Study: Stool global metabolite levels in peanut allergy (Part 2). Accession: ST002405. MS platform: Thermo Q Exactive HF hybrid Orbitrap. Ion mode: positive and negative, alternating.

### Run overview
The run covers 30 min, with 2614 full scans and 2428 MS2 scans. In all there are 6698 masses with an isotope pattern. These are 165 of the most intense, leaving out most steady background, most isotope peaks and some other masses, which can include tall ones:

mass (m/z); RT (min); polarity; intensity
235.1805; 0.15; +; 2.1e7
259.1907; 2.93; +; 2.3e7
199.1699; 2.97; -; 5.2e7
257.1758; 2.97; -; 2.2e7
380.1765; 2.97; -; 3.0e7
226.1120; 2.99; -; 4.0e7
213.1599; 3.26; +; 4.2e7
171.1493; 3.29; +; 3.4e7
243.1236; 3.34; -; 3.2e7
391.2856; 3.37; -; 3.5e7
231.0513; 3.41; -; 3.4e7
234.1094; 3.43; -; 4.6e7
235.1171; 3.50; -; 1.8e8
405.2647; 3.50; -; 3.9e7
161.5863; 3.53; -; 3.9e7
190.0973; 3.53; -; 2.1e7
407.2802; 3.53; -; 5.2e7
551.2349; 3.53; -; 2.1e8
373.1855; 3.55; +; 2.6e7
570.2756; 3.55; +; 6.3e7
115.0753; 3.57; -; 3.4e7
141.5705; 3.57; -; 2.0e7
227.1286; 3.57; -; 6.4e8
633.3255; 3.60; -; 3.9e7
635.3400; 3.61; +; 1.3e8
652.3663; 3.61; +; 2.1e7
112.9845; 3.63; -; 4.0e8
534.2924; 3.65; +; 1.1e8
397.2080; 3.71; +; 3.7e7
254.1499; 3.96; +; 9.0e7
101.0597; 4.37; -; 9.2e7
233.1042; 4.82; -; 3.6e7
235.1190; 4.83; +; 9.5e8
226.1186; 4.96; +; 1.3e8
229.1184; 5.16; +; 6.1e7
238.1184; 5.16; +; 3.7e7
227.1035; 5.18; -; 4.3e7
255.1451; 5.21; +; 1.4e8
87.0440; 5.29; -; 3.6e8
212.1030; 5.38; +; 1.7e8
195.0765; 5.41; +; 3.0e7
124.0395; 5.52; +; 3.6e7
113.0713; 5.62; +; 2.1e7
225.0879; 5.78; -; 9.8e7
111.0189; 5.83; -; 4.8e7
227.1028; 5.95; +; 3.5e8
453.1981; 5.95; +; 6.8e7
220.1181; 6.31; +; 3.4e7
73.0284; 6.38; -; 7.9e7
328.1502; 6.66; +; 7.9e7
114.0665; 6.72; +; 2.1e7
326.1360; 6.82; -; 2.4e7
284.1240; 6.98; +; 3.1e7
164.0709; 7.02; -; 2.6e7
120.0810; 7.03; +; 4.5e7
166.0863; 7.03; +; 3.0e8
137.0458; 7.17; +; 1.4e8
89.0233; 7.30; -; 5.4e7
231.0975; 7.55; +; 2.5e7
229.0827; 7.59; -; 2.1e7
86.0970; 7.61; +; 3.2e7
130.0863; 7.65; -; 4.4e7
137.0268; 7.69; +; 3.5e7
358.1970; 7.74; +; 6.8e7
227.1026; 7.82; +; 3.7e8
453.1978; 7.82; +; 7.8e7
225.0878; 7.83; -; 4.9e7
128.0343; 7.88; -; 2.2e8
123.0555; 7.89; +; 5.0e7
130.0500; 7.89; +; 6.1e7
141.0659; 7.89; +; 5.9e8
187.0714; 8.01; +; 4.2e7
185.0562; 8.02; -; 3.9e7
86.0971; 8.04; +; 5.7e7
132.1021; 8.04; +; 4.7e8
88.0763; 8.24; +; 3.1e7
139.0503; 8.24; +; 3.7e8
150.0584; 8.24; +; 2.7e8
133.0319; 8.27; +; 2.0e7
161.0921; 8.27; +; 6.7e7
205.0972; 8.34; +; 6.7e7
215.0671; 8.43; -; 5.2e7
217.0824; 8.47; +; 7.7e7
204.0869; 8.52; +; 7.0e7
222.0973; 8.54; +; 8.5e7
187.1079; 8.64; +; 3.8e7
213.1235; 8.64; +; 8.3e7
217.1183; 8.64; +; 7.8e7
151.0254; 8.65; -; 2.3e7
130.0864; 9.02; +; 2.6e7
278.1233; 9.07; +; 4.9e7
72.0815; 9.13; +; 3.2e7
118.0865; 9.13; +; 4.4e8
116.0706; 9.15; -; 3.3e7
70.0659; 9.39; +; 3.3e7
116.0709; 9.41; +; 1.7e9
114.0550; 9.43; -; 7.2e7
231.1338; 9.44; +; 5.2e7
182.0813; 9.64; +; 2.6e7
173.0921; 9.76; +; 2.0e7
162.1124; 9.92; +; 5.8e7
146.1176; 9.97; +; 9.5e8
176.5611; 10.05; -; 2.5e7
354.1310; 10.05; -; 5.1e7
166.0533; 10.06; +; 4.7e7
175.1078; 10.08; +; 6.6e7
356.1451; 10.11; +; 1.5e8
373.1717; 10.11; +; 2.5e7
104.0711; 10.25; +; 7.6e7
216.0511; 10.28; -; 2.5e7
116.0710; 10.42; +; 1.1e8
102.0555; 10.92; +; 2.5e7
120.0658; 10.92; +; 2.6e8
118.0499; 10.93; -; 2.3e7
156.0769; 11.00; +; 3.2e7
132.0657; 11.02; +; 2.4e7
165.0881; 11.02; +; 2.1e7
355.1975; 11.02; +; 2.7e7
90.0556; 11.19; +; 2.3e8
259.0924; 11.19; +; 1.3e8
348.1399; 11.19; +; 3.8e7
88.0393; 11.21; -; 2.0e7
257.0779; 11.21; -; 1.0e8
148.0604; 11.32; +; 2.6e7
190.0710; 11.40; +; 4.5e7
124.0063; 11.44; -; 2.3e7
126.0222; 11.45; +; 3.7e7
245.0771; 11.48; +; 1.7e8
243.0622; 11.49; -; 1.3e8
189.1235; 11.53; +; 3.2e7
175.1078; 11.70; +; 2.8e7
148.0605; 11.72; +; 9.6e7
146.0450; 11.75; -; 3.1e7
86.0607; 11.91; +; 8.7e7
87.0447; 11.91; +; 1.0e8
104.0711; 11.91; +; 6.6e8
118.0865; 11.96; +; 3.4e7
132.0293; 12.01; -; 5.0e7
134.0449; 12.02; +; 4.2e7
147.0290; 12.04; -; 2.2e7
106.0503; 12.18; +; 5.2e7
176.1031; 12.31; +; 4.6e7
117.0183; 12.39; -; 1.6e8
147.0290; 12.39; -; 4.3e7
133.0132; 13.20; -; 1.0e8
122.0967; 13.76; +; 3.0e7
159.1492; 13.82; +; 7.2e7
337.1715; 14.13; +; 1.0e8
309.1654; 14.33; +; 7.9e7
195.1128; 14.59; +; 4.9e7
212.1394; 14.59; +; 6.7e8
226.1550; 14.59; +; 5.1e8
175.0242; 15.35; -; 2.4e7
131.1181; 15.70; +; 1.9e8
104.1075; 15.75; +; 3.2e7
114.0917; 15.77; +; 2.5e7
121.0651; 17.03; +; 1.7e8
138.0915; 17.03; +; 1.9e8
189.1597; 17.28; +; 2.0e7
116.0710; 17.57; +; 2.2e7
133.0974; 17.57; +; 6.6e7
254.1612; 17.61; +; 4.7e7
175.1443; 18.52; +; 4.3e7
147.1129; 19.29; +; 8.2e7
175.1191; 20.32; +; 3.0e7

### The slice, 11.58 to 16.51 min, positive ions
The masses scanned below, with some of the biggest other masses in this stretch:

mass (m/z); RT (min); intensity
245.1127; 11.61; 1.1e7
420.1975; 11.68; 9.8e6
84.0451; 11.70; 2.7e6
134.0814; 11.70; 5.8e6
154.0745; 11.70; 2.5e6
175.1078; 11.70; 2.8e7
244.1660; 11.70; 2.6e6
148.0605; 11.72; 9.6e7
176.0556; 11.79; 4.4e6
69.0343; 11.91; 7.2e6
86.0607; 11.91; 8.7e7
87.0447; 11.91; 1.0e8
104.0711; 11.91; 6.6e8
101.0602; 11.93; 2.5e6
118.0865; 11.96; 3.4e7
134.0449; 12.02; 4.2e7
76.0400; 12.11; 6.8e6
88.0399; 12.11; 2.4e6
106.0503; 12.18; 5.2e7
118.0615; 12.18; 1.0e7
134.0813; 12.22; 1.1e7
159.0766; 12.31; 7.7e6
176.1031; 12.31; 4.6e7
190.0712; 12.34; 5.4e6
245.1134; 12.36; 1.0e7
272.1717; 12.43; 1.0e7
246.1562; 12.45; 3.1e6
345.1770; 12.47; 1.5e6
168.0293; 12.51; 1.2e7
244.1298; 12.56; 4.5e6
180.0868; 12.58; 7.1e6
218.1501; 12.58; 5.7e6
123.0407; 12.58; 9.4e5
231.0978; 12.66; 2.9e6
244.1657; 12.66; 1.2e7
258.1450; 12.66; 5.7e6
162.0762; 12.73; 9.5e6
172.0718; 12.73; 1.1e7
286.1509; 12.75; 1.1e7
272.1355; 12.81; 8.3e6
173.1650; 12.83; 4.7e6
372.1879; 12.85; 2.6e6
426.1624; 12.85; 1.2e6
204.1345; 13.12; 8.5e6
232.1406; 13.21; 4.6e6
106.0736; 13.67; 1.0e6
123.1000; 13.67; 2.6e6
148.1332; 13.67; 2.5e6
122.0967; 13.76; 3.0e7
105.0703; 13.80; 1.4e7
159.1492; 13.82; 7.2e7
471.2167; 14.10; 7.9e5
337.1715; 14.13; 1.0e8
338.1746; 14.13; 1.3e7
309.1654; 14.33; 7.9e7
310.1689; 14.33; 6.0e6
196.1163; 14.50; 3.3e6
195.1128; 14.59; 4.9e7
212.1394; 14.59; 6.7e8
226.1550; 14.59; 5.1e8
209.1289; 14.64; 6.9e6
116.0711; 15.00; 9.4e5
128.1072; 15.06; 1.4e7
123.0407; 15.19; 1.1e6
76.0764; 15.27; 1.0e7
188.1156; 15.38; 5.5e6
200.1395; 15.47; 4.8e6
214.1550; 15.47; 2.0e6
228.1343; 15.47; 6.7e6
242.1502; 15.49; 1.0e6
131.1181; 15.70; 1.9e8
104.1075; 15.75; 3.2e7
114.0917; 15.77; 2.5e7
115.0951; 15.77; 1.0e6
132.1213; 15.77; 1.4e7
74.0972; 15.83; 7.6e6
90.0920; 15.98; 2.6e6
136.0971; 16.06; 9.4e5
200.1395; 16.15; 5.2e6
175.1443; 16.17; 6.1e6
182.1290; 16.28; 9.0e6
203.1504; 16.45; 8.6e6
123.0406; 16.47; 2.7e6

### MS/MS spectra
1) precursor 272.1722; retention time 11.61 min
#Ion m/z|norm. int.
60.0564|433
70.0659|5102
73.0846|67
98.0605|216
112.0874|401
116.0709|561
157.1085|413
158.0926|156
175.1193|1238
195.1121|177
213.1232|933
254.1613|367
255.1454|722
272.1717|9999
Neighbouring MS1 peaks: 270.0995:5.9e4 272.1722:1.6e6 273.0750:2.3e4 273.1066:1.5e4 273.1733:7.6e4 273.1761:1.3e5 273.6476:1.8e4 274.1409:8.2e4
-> C11H22N5O3+; most likely C11H21N5O3 as [M+H]+. No structure assigned.
Peaks: 272.1717 C11H22N5O3+ precursor | 255.1454 C11H19N4O3+ loss of NH3 | 254.1613 C11H20N5O2+ loss of H2O | 213.1232 C10H17N2O3+ loss of CH5N3 | 175.1193 C6H15N4O2+ loss of C5H7NO | 157.1085 C6H13N4O+ | 116.0709 C5H10NO2+ | 112.0874 C5H10N3+ | 98.0605 C5H8NO+ | 70.0659 C4H8N+
Possible structures for C11H21N5O3 [M+H]+ (probability): 0.40 NC(N)=NCCCC(N)C(=O)N1CCCC1C(=O)O | 0.07 Prolylarginine, N=C(N)NCCCC(NC(=O)C1CCCN1)C(=O)O | 0.53 other

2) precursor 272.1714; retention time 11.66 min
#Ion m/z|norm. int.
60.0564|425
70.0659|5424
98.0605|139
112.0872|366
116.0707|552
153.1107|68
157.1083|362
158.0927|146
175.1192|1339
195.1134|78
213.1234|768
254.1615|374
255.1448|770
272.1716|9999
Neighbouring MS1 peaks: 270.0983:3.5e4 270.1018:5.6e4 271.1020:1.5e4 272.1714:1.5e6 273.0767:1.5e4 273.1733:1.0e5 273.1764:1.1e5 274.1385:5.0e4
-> C11H22N5O3+; most likely C11H21N5O3 as [M+H]+. No structure assigned.
Peaks: 272.1716 C11H22N5O3+ precursor | 255.1448 C11H19N4O3+ loss of NH3 | 254.1615 C11H20N5O2+ loss of H2O | 213.1234 C10H17N2O3+ loss of CH5N3 | 175.1192 C6H15N4O2+ loss of C5H7NO | 157.1083 C6H13N4O+ | 116.0707 C5H10NO2+ | 112.0872 C5H10N3+ | 70.0659 C4H8N+
Possible structures for C11H21N5O3 [M+H]+ (probability): 0.40 NC(N)=NCCCC(N)C(=O)N1CCCC1C(=O)O | 0.07 Prolylarginine, N=C(N)NCCCC(NC(=O)C1CCCN1)C(=O)O | 0.53 other

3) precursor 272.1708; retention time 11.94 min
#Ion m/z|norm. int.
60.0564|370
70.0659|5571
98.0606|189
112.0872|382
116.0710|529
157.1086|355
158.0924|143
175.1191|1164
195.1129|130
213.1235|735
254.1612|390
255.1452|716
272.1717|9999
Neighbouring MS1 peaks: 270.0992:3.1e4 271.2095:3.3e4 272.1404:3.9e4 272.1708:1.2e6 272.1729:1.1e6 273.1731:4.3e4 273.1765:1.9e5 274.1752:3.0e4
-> C11H22N5O3+; most likely C11H21N5O3 as [M+H]+. No structure assigned.
Peaks: 272.1717 C11H22N5O3+ precursor | 255.1452 C11H19N4O3+ loss of NH3 | 254.1612 C11H20N5O2+ loss of H2O | 213.1235 C10H17N2O3+ loss of CH5N3 | 175.1191 C6H15N4O2+ loss of C5H7NO | 157.1086 C6H13N4O+ | 116.0710 C5H10NO2+ | 112.0872 C5H10N3+ | 70.0659 C4H8N+
Possible structures for C11H21N5O3 [M+H]+ (probability): 0.40 NC(N)=NCCCC(N)C(=O)N1CCCC1C(=O)O | 0.07 Prolylarginine, N=C(N)NCCCC(NC(=O)C1CCCN1)C(=O)O | 0.53 other

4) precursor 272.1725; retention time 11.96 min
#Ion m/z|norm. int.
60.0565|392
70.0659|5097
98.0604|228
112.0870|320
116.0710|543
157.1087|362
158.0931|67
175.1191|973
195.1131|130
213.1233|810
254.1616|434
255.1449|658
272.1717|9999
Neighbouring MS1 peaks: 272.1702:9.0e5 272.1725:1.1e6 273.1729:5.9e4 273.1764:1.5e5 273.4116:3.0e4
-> C11H22N5O3+; most likely C11H21N5O3 as [M+H]+. No structure assigned.
Peaks: 272.1717 C11H22N5O3+ precursor | 255.1449 C11H19N4O3+ loss of NH3 | 254.1616 C11H20N5O2+ loss of H2O | 213.1233 C10H17N2O3+ loss of CH5N3 | 175.1191 C6H15N4O2+ loss of C5H7NO | 157.1087 C6H13N4O+ | 116.0710 C5H10NO2+ | 112.0870 C5H10N3+ | 98.0604 C5H8NO+ | 70.0659 C4H8N+
Possible structures for C11H21N5O3 [M+H]+ (probability): 0.40 NC(N)=NCCCC(N)C(=O)N1CCCC1C(=O)O | 0.07 Prolylarginine, N=C(N)NCCCC(NC(=O)C1CCCN1)C(=O)O | 0.53 other

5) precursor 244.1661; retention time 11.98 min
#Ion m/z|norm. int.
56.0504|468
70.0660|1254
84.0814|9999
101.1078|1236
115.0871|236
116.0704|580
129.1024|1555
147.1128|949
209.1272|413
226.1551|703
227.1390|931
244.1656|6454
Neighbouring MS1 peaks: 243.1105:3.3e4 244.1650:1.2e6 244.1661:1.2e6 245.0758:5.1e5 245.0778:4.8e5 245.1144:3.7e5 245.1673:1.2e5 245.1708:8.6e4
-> [M+H]+ of C11H21N3O3. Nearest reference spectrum Lysylproline, NCCCCC(N)C(=O)N1CCCC1C(=O)O; the fit is partial, so an isomer is as likely.
Peaks: 244.1656 C11H22N3O3+ precursor | 227.1390 C11H19N2O3+ loss of NH3 | 226.1551 C11H20N3O2+ loss of H2O | 147.1128 C6H15N2O2+ loss of C5H7NO | 129.1024 C6H13N2O+ | 116.0704 C5H10NO2+ | 101.1078 C5H13N2+ | 84.0814 C5H10N+ | 70.0660 C4H8N+ | 56.0504 C3H6N+

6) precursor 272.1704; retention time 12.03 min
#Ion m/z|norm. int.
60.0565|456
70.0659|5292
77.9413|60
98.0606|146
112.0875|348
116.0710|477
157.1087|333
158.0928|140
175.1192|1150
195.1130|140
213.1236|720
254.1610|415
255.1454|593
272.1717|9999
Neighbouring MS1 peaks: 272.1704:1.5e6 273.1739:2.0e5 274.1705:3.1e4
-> C11H22N5O3+; most likely C11H21N5O3 as [M+H]+. No structure assigned.
Peaks: 272.1717 C11H22N5O3+ precursor | 255.1454 C11H19N4O3+ loss of NH3 | 254.1610 C11H20N5O2+ loss of H2O | 213.1236 C10H17N2O3+ loss of CH5N3 | 175.1192 C6H15N4O2+ loss of C5H7NO | 157.1087 C6H13N4O+ | 116.0710 C5H10NO2+ | 112.0875 C5H10N3+ | 70.0659 C4H8N+
Possible structures for C11H21N5O3 [M+H]+ (probability): 0.40 NC(N)=NCCCC(N)C(=O)N1CCCC1C(=O)O | 0.07 Prolylarginine, N=C(N)NCCCC(NC(=O)C1CCCN1)C(=O)O | 0.53 other

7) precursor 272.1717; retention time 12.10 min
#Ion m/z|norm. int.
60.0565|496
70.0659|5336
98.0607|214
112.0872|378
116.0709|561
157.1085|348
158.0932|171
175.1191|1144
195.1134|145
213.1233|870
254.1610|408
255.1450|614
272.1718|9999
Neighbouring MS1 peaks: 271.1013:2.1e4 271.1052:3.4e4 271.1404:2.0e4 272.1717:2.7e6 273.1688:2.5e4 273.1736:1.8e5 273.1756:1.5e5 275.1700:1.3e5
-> C11H22N5O3+; most likely C11H21N5O3 as [M+H]+. No structure assigned.
Peaks: 272.1718 C11H22N5O3+ precursor | 255.1450 C11H19N4O3+ loss of NH3 | 254.1610 C11H20N5O2+ loss of H2O | 213.1233 C10H17N2O3+ loss of CH5N3 | 175.1191 C6H15N4O2+ loss of C5H7NO | 157.1085 C6H13N4O+ | 116.0709 C5H10NO2+ | 112.0872 C5H10N3+ | 98.0607 C5H8NO+ | 70.0659 C4H8N+
Possible structures for C11H21N5O3 [M+H]+ (probability): 0.40 NC(N)=NCCCC(N)C(=O)N1CCCC1C(=O)O | 0.07 Prolylarginine, N=C(N)NCCCC(NC(=O)C1CCCN1)C(=O)O | 0.53 other

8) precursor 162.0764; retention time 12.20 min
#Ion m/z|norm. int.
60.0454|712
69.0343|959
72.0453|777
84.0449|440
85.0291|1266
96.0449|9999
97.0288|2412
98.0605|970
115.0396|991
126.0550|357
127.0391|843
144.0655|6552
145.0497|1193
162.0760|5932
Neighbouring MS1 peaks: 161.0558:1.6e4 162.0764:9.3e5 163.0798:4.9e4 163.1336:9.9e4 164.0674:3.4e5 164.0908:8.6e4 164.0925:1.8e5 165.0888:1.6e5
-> Composition C6H12NO4+; not identified further.
Peaks: 162.0760 C6H12NO4+ precursor | 145.0497 C6H9O4+ loss of NH3 | 144.0655 C6H10NO3+ loss of H2O | 127.0391 C6H7O3+ loss of H2O + NH3 | 115.0396 C5H7O3+ loss of CH5NO | 98.0605 C5H8NO+ loss of CH2O2 + H2O | 97.0288 C5H5O2+ | 96.0449 C5H6NO+ | 85.0291 C4H5O2+ loss of C2H7NO2 | 84.0449 C4H6NO+ loss of C2H6O3 | 72.0453 C3H6NO+ loss of C3H6O3 | 69.0343 C4H5O+ loss of C2H7NO3 | 60.0454 C2H6NO+

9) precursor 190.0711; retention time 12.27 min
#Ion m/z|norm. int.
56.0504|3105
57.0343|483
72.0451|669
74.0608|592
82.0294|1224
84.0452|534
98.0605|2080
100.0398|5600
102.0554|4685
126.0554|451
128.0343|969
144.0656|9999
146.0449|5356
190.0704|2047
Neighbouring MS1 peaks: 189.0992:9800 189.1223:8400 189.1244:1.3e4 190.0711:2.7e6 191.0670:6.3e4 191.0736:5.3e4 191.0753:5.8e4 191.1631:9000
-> C7H12NO5+; most likely C7H11NO5 as [M+H]+. No structure assigned. Likely class: Carboxylic acids and derivatives.
Peaks: 190.0704 C7H12NO5+ precursor | 146.0449 C5H8NO4+ loss of C2H4O | 144.0656 C6H10NO3+ loss of CH2O2 | 128.0343 C5H6NO3+ loss of C2H6O2 | 126.0554 C6H8NO2+ loss of CH2O2 + H2O | 102.0554 C4H8NO2+ loss of C3H4O3 | 100.0398 C4H6NO2+ loss of C3H6O3 | 98.0605 C5H8NO+ loss of C2H4O4 | 84.0452 C4H6NO+ | 82.0294 C4H4NO+ | 74.0608 C3H8NO+ | 72.0451 C3H6NO+ | 57.0343 C3H5O+ | 56.0504 C3H6N+

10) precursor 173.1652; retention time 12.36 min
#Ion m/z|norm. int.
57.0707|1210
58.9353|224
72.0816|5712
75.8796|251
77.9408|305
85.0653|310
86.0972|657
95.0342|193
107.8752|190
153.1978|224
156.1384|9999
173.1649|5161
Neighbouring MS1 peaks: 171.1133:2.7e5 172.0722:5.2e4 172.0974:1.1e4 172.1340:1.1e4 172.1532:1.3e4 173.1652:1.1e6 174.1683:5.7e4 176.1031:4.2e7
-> C9H21N2O+; most likely C9H20N2O as [M+H]+. No structure assigned.
Peaks: 173.1649 C9H21N2O+ precursor | 156.1384 C9H18NO+ loss of NH3 | 86.0972 C5H12N+ loss of C4H9NO | 72.0816 C4H10N+ | 57.0707 C4H9+

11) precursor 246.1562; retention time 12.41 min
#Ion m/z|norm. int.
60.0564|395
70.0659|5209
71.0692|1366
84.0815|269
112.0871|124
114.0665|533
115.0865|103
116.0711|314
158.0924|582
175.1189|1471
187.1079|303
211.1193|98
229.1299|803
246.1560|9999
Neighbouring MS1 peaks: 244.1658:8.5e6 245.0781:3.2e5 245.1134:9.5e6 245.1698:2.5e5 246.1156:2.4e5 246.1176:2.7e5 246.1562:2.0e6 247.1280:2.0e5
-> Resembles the [M+H]+ spectrum of 2-(2-amino-5-carbamimidamidopentanamido)-3-methylpentanoic acid (CCC(C)C(NC(=O)C(N)CCCN=C(N)N)C(=O)O, m/z 288.2030); the precursor differs by -C3H6. Ion C9H20N5O3+, neutral C9H19N5O3. The link is tentative.
Peaks: 246.1560 C9H20N5O3+ precursor | 229.1299 C9H17N4O3+ loss of NH3 | 211.1193 C9H15N4O2+ loss of H2O + NH3 | 187.1079 C8H15N2O3+ loss of CH5N3 | 175.1189 C6H15N4O2+ loss of C3H5NO | 158.0924 C6H12N3O2+ loss of C3H8N2O | 116.0711 C5H10NO2+ | 115.0865 C5H11N2O+ | 114.0665 C4H8N3O+ | 112.0871 C5H10N3+ | 84.0815 C5H10N+ | 70.0659 C4H8N+

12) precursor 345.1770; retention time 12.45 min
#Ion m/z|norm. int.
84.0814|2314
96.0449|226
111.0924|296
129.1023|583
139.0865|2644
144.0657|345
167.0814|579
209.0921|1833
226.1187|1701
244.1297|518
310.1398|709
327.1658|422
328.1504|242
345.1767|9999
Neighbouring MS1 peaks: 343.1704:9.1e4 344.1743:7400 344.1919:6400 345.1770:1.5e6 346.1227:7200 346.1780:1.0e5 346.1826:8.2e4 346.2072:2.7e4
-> Composition C14H25N4O6+; not identified further.
Peaks: 345.1767 C14H25N4O6+ precursor | 328.1504 C14H22N3O6+ loss of NH3 | 327.1658 C14H23N4O5+ loss of H2O | 310.1398 C14H20N3O5+ loss of H2O + NH3 | 244.1297 C10H18N3O4+ | 226.1187 C10H16N3O3+ | 209.0921 C10H13N2O3+ | 167.0814 C8H11N2O2+ | 144.0657 C6H10NO3+ | 139.0865 C7H11N2O+ | 129.1023 C6H13N2O+ | 111.0924 C6H11N2+ | 96.0449 C5H6NO+ | 84.0814 C5H10N+

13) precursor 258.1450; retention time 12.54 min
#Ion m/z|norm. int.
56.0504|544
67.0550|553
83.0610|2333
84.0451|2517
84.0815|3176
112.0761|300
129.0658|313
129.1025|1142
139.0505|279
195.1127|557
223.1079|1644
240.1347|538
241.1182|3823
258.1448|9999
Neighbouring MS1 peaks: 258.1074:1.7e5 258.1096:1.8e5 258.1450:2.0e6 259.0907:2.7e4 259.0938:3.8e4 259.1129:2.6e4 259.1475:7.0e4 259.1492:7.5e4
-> Composition C11H20N3O4+; not identified further.
Peaks: 258.1448 C11H20N3O4+ precursor | 241.1182 C11H17N2O4+ loss of NH3 | 240.1347 C11H18N3O3+ loss of H2O | 223.1079 C11H15N2O3+ loss of H2O + NH3 | 195.1127 C10H15N2O2+ loss of CH5NO2 | 139.0505 C6H7N2O2+ | 129.1025 C6H13N2O+ | 129.0658 C5H9N2O2+ | 112.0761 C6H10NO+ | 84.0815 C5H10N+ | 84.0451 C4H6NO+ | 83.0610 C4H7N2+ | 67.0550 C5H7+ | 56.0504 C3H6N+

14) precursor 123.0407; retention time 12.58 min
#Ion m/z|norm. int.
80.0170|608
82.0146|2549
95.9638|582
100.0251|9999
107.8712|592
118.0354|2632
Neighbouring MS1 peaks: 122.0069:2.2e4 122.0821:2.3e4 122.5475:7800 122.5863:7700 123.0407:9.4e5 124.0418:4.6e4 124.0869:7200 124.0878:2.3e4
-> Probably not a sample metabolite as such: magnesium adduct ion, MgC4H7N2O+.

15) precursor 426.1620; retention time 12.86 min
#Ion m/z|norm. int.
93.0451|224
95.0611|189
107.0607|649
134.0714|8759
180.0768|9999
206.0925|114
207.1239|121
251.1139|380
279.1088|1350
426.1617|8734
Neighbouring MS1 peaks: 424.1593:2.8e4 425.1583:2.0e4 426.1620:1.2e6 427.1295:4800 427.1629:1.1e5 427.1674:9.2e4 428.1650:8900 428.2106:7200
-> Candidate ion formulas, none certain: C17H24N5O8+ 0.65. The first would be C17H23N5O8 as [M+H]+. If C17H24N5O8+: fragment formulas: 180.0768 C8H10N3O2+, 134.0714 C7H8N3+, 107.0607 C6H7N2+.

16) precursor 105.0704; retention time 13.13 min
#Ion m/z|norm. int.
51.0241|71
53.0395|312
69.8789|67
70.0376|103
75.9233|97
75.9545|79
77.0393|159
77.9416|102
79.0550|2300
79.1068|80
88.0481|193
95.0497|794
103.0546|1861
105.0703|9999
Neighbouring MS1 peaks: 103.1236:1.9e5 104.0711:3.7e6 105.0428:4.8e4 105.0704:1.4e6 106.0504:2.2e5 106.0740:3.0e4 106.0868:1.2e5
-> Composition C8H9+; not identified further.

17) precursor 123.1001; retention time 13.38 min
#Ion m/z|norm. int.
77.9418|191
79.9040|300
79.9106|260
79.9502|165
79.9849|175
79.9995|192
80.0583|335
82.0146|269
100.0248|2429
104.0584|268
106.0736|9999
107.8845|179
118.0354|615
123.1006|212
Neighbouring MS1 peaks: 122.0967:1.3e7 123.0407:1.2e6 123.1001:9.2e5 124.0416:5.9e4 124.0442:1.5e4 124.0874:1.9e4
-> Best ion formula, uncertain: C8H12N+. What was isolated is the M+1 isotope of that ion. The spectrum may be mixed.

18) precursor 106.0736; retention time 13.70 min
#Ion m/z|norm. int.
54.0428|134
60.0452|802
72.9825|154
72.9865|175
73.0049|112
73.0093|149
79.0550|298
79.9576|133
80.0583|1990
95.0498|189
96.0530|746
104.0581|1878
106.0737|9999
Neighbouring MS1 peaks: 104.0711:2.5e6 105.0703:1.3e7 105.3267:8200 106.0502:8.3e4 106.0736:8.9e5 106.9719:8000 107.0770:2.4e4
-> Composition C8H9+; not identified further. What was isolated is the M+1 isotope of that ion.

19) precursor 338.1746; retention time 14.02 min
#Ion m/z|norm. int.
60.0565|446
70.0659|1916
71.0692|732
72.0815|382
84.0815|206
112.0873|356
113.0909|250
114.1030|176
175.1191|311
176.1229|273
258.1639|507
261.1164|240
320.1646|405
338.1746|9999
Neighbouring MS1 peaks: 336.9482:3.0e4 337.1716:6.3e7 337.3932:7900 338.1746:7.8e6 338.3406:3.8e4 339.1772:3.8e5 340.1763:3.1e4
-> Precursor loses H2O to 320.1646, C6H10O5 to 176.1229. Low-mass fragments fit 114.1030 C5H12N3+, 112.0873 C5H10N3+, 84.0815 C5H10N+, 72.0815 C4H10N+, 70.0659 C4H8N+.

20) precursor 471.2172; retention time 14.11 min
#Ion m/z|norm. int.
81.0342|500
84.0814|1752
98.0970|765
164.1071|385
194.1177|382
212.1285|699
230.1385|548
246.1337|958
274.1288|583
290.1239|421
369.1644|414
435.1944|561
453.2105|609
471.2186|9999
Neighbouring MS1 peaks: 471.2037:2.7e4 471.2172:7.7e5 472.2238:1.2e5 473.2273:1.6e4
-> Tentatively O=C(O)C(CCCCNCC(=O)C(O)C(O)C(O)CO)NCC(=O)C(O)C(O)C(O)CO or a related isomer (C18H34N2O12, [M+H]+).
Peaks: 471.2186 C18H35N2O12+ precursor | 453.2105 C18H33N2O11+ loss of H2O | 290.1239 C12H20NO7+ | 274.1288 C12H20NO6+ | 246.1337 C11H20NO5+ | 230.1385 C11H20NO4+ | 212.1285 C11H18NO3+ | 194.1177 C11H16NO2+ | 164.1071 C10H14NO+ | 98.0970 C6H12N+ | 84.0814 C5H10N+ | 81.0342 C5H5O+
Possible structures for C18H34N2O12 [M+H]+ (probability): 0.44 O=C(O)C(CCCCNCC(=O)C(O)C(O)C(O)CO)NCC(=O)C(O)C(O)C(O)CO | 0.11 NC(CCCCNCC(=O)C(O)C(OC1OC(CO)C(O)C(O)C1O)C(O)CO)C(=O)O | 0.07 NC(CCCCNCC1(O)OCC(O)C(OC2OC(CO)C(O)C(O)C2O)C1O)C(=O)O | 0.38 other

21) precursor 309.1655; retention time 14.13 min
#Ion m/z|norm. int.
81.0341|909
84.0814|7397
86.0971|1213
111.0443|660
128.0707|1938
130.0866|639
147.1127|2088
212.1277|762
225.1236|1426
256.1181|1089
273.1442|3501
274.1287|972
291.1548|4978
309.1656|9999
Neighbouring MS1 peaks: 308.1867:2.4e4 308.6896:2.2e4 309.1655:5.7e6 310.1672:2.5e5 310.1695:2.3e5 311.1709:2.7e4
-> Level 3: C12H24N2O7 | [M+H]+ | fructosyl-lysine or isomer | NC(CCCCNCC(=O)C(O)C(O)C(O)CO)C(=O)O.
Peaks: 309.1656 C12H25N2O7+ precursor | 291.1548 C12H23N2O6+ loss of H2O | 273.1442 C12H21N2O5+ loss of 2 H2O | 256.1181 C12H18NO5+ loss of 2 H2O + NH3 | 225.1236 C11H17N2O3+ | 212.1277 C11H18NO3+ | 147.1127 C6H15N2O2+ | 130.0866 C6H12NO2+ | 128.0707 C6H10NO2+ | 111.0443 C6H7O2+ | 86.0971 C5H12N+ | 84.0814 C5H10N+ | 81.0341 C5H5O+

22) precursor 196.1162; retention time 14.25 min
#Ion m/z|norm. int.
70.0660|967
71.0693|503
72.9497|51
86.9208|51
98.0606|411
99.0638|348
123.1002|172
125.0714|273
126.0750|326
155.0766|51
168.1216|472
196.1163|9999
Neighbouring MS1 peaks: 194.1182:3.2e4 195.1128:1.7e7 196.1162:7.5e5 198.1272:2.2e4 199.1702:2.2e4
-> Composition C10H15N2O2+; not identified further. What was isolated is the M+1 isotope of that ion.

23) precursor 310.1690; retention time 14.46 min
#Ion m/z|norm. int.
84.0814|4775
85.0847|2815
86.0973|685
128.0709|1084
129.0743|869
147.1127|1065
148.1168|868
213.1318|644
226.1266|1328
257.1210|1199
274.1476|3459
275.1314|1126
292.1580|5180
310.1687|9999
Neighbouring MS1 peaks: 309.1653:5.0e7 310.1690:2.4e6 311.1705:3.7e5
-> Composition C12H25N2O7+; not identified further. What was isolated is the M+1 isotope of that ion.

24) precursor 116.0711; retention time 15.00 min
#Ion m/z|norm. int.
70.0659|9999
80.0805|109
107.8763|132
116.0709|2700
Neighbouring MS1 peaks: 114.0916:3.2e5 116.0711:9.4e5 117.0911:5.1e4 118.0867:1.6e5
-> Best ion formula, uncertain: C5H10NO2+.
Peaks: 116.0709 C5H10NO2+ precursor | 70.0659 C4H8N+ loss of CH2O2
Possible structures for C5H9NO2 [M+H]+ (probability): 0.32 Proline, O=C(O)C1CCCN1 | 0.68 other

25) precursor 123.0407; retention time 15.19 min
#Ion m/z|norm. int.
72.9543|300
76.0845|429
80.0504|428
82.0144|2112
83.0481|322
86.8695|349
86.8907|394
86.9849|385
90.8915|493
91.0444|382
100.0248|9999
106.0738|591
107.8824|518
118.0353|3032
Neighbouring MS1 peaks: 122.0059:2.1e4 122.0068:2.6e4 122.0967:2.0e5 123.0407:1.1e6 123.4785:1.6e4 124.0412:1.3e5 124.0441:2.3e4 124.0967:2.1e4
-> Probably not a sample metabolite as such: magnesium adduct ion, MgC4H7N2O+.

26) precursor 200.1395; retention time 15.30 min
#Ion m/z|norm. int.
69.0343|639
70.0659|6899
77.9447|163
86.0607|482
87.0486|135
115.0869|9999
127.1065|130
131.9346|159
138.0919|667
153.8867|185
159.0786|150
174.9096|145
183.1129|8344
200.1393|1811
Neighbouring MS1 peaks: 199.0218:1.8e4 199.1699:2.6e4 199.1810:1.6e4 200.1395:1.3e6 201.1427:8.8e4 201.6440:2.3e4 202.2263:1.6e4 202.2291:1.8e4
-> Composition C9H18N3O2+; not identified further.
Peaks: 200.1393 C9H18N3O2+ precursor | 183.1129 C9H15N2O2+ loss of NH3 | 138.0919 C8H12NO+ loss of CH6N2O | 115.0869 C5H11N2O+ loss of C4H7NO | 86.0607 C4H8NO+ | 70.0659 C4H8N+ | 69.0343 C4H5O+
Possible structures for C9H17N3O2 [M+H]+ (probability): 0.25 1-(4-aminobutanoyl)pyrrolidine-2-carboxamide, NCCCC(=O)N1CCCC1C(N)=O | 0.20 4-amino-N-(2-oxopiperidin-3-yl)butanamide, NCCCC(=O)NC1CCCNC1=O | 0.04 NCCCC(=O)NC(=O)C1CCCN1 (in silico) | 0.51 other

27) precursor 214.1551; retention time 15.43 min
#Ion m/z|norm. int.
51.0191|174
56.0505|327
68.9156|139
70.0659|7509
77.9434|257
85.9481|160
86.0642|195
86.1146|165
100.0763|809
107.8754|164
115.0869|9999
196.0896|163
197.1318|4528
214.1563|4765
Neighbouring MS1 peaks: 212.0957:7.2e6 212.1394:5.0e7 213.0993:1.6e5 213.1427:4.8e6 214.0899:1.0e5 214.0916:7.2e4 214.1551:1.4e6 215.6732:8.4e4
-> Composition C10H20N3O2+; not identified further.
Peaks: 214.1563 C10H20N3O2+ precursor | 115.0869 C5H11N2O+ loss of C5H9NO | 100.0763 C5H10NO+ | 70.0659 C4H8N+

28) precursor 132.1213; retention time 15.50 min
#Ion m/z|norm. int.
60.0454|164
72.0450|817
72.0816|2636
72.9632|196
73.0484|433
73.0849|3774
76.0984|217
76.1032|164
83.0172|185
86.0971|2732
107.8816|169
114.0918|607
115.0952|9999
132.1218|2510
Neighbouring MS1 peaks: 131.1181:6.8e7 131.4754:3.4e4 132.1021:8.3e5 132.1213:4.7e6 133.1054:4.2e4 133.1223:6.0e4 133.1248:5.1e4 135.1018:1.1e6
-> Composition C6H15N2O+; not identified further. What was isolated is the M+1 isotope of that ion.

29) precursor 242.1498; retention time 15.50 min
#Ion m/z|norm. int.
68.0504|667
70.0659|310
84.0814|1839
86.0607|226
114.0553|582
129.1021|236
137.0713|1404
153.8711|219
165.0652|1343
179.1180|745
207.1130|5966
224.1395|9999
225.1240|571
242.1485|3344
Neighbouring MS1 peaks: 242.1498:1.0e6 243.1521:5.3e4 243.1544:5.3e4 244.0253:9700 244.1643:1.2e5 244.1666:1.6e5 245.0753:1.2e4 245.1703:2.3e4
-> Composition C11H20N3O3+; not identified further.
Peaks: 242.1485 C11H20N3O3+ precursor | 225.1240 C11H17N2O3+ loss of NH3 | 224.1395 C11H18N3O2+ loss of H2O | 207.1130 C11H15N2O2+ loss of H2O + NH3 | 179.1180 C10H15N2O+ loss of CH5NO2 | 165.0652 C8H9N2O2+ | 137.0713 C7H9N2O+ | 114.0553 C5H8NO2+ | 84.0814 C5H10N+ | 68.0504 C4H6N+

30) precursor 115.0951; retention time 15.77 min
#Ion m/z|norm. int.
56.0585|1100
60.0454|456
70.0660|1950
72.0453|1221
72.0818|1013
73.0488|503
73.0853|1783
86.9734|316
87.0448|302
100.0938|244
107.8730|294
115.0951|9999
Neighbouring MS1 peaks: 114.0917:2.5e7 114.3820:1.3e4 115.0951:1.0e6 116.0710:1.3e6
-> Composition C6H12NO+; not identified further. What was isolated is the M+1 isotope of that ion.

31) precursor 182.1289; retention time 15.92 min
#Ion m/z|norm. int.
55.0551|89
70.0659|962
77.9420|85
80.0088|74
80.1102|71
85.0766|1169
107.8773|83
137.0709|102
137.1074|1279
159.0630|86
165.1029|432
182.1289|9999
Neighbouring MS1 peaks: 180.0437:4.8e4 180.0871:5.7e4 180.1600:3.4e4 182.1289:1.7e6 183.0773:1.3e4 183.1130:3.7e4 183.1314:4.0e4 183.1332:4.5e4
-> C9H16N3O+; most likely C9H15N3O as [M+H]+. No structure assigned.
Peaks: 182.1289 C9H16N3O+ precursor | 165.1029 C9H13N2O+ loss of NH3 | 137.1074 C8H13N2+ loss of CH3NO | 137.0709 C7H9N2O+ loss of C2H7N | 85.0766 C4H9N2+ loss of C5H7NO | 70.0659 C4H8N+ | 55.0551 C4H7+
Possible structures for C9H15N3O [M+H]+ (probability): 0.24 3-(3,4-dihydro-2H-pyrrol-5-ylamino)piperidin-2-one, O=C1NCCCC1NC1=NCCC1 | 0.24 3-(2-iminopyrrolidin-1-yl)piperidin-2-one, N=C1CCCN1C1CCCNC1=O | 0.04 4-[(2-oxopiperidin-3-yl)amino]butanenitrile, N#CCCCNC1CCCNC1=O | 0.03 N=C(NC(=O)C1CCCN1)C1CC1 (in silico) | 0.45 other

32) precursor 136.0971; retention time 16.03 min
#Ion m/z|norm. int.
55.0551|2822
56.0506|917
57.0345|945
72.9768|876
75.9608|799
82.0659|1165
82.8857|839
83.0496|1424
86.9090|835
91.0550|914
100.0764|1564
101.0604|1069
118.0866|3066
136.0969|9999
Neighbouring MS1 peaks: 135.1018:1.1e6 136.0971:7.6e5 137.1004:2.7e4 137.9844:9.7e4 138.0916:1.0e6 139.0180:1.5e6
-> Precursor loses H2O to 118.0866, H2O + NH3 to 101.0604, 2 H2O to 100.0764, 3 H2O to 82.0659. Low-mass fragments fit 118.0866 C5H12NO2+.

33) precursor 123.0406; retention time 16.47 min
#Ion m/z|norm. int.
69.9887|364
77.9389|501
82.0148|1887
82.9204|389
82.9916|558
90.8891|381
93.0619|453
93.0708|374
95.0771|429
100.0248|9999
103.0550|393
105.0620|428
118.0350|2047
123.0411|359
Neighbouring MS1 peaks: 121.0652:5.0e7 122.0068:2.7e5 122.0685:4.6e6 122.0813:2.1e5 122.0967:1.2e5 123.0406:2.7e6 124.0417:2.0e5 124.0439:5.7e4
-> Probably not a sample metabolite as such: magnesium adduct ion, MgC4H7N2O+.

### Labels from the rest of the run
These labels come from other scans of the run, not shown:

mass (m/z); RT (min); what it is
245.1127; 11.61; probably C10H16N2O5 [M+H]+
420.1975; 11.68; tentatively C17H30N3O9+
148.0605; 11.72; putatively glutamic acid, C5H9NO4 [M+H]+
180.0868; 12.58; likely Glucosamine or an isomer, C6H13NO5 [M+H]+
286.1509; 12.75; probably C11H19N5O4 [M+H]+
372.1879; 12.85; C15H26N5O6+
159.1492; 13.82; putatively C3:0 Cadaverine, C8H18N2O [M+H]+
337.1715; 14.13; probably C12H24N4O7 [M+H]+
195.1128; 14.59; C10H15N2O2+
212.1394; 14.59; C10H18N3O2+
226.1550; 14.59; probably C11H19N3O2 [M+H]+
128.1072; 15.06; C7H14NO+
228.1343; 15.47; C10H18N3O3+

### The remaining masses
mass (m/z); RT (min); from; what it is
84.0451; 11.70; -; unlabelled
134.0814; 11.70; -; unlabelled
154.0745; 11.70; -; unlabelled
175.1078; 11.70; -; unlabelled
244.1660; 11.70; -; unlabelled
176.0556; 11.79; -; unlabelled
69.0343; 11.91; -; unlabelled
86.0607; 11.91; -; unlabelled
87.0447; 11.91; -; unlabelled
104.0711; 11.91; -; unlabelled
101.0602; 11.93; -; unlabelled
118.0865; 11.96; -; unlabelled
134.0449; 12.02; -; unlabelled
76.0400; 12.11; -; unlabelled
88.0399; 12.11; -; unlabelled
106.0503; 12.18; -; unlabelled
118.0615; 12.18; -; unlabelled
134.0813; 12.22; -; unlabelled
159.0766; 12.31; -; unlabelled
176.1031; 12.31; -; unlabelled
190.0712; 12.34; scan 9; probably C7H11NO5 [M+H]+
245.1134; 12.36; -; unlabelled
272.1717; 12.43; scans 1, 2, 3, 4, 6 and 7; probably C11H21N5O3 [M+H]+
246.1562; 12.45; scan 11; probably C9H19N5O3 [M+H]+
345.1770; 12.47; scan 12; C14H25N4O6+
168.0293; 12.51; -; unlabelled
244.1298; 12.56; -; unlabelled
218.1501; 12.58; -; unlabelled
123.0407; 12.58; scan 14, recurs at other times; probably a magnesium adduct ion (perhaps background, or a peak's tail)
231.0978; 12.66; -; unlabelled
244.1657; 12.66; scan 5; tentatively Lysylproline or an isomer, C11H21N3O3 [M+H]+
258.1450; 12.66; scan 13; C11H20N3O4+
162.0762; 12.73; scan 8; C6H12NO4+
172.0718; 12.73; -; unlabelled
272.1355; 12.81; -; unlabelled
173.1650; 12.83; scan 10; probably C9H20N2O [M+H]+
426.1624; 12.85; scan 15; unlabelled
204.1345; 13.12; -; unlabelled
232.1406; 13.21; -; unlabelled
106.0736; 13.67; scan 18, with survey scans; probably an isotope peak of 105.0703
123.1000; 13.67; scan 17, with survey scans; probably an isotope peak of 122.0967
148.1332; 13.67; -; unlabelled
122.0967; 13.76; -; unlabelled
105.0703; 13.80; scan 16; probably C8H9+
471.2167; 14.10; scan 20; tentatively O=C(O)C(CCCCNCC(=O)C(O)C(O)C(O)CO)NCC(=O)C(O)C(O)C(O)CO or an isomer, C18H34N2O12 [M+H]+
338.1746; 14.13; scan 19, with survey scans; probably an isotope peak of 337.1715
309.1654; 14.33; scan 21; tentatively fructosyl-lysine or an isomer, C12H24N2O7 [M+H]+
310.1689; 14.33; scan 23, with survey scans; probably an isotope peak of 309.1654
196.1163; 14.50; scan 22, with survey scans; probably an isotope peak of 195.1128
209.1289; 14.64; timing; probably [M+H-NH3]+ of the molecule that gives 226.1550 (C11H19N3O2)
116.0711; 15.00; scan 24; tentatively C5H10NO2+
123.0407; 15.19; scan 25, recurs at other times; probably a magnesium adduct ion (perhaps background, or a peak's tail)
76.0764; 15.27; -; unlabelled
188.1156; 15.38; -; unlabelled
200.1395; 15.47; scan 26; C9H18N3O2+
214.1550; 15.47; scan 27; C10H20N3O2+
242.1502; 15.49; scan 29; C11H20N3O3+
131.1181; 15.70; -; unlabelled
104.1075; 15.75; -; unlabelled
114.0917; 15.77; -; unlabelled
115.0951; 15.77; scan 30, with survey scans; probably an isotope peak of 114.0917
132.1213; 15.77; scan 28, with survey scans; probably an isotope peak of 131.1181
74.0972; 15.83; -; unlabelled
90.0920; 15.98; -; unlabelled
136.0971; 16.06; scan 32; unlabelled
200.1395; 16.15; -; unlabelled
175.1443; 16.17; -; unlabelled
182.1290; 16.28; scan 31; probably C9H15N3O [M+H]+
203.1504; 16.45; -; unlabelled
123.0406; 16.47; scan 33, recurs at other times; probably a magnesium adduct ion (perhaps background, or a peak's tail)

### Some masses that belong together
- At 14.59 min, 2 masses probably come from one molecule, C11H19N3O2: 226.1550 [M+H]+ and 209.1289 [M+H-NH3]+.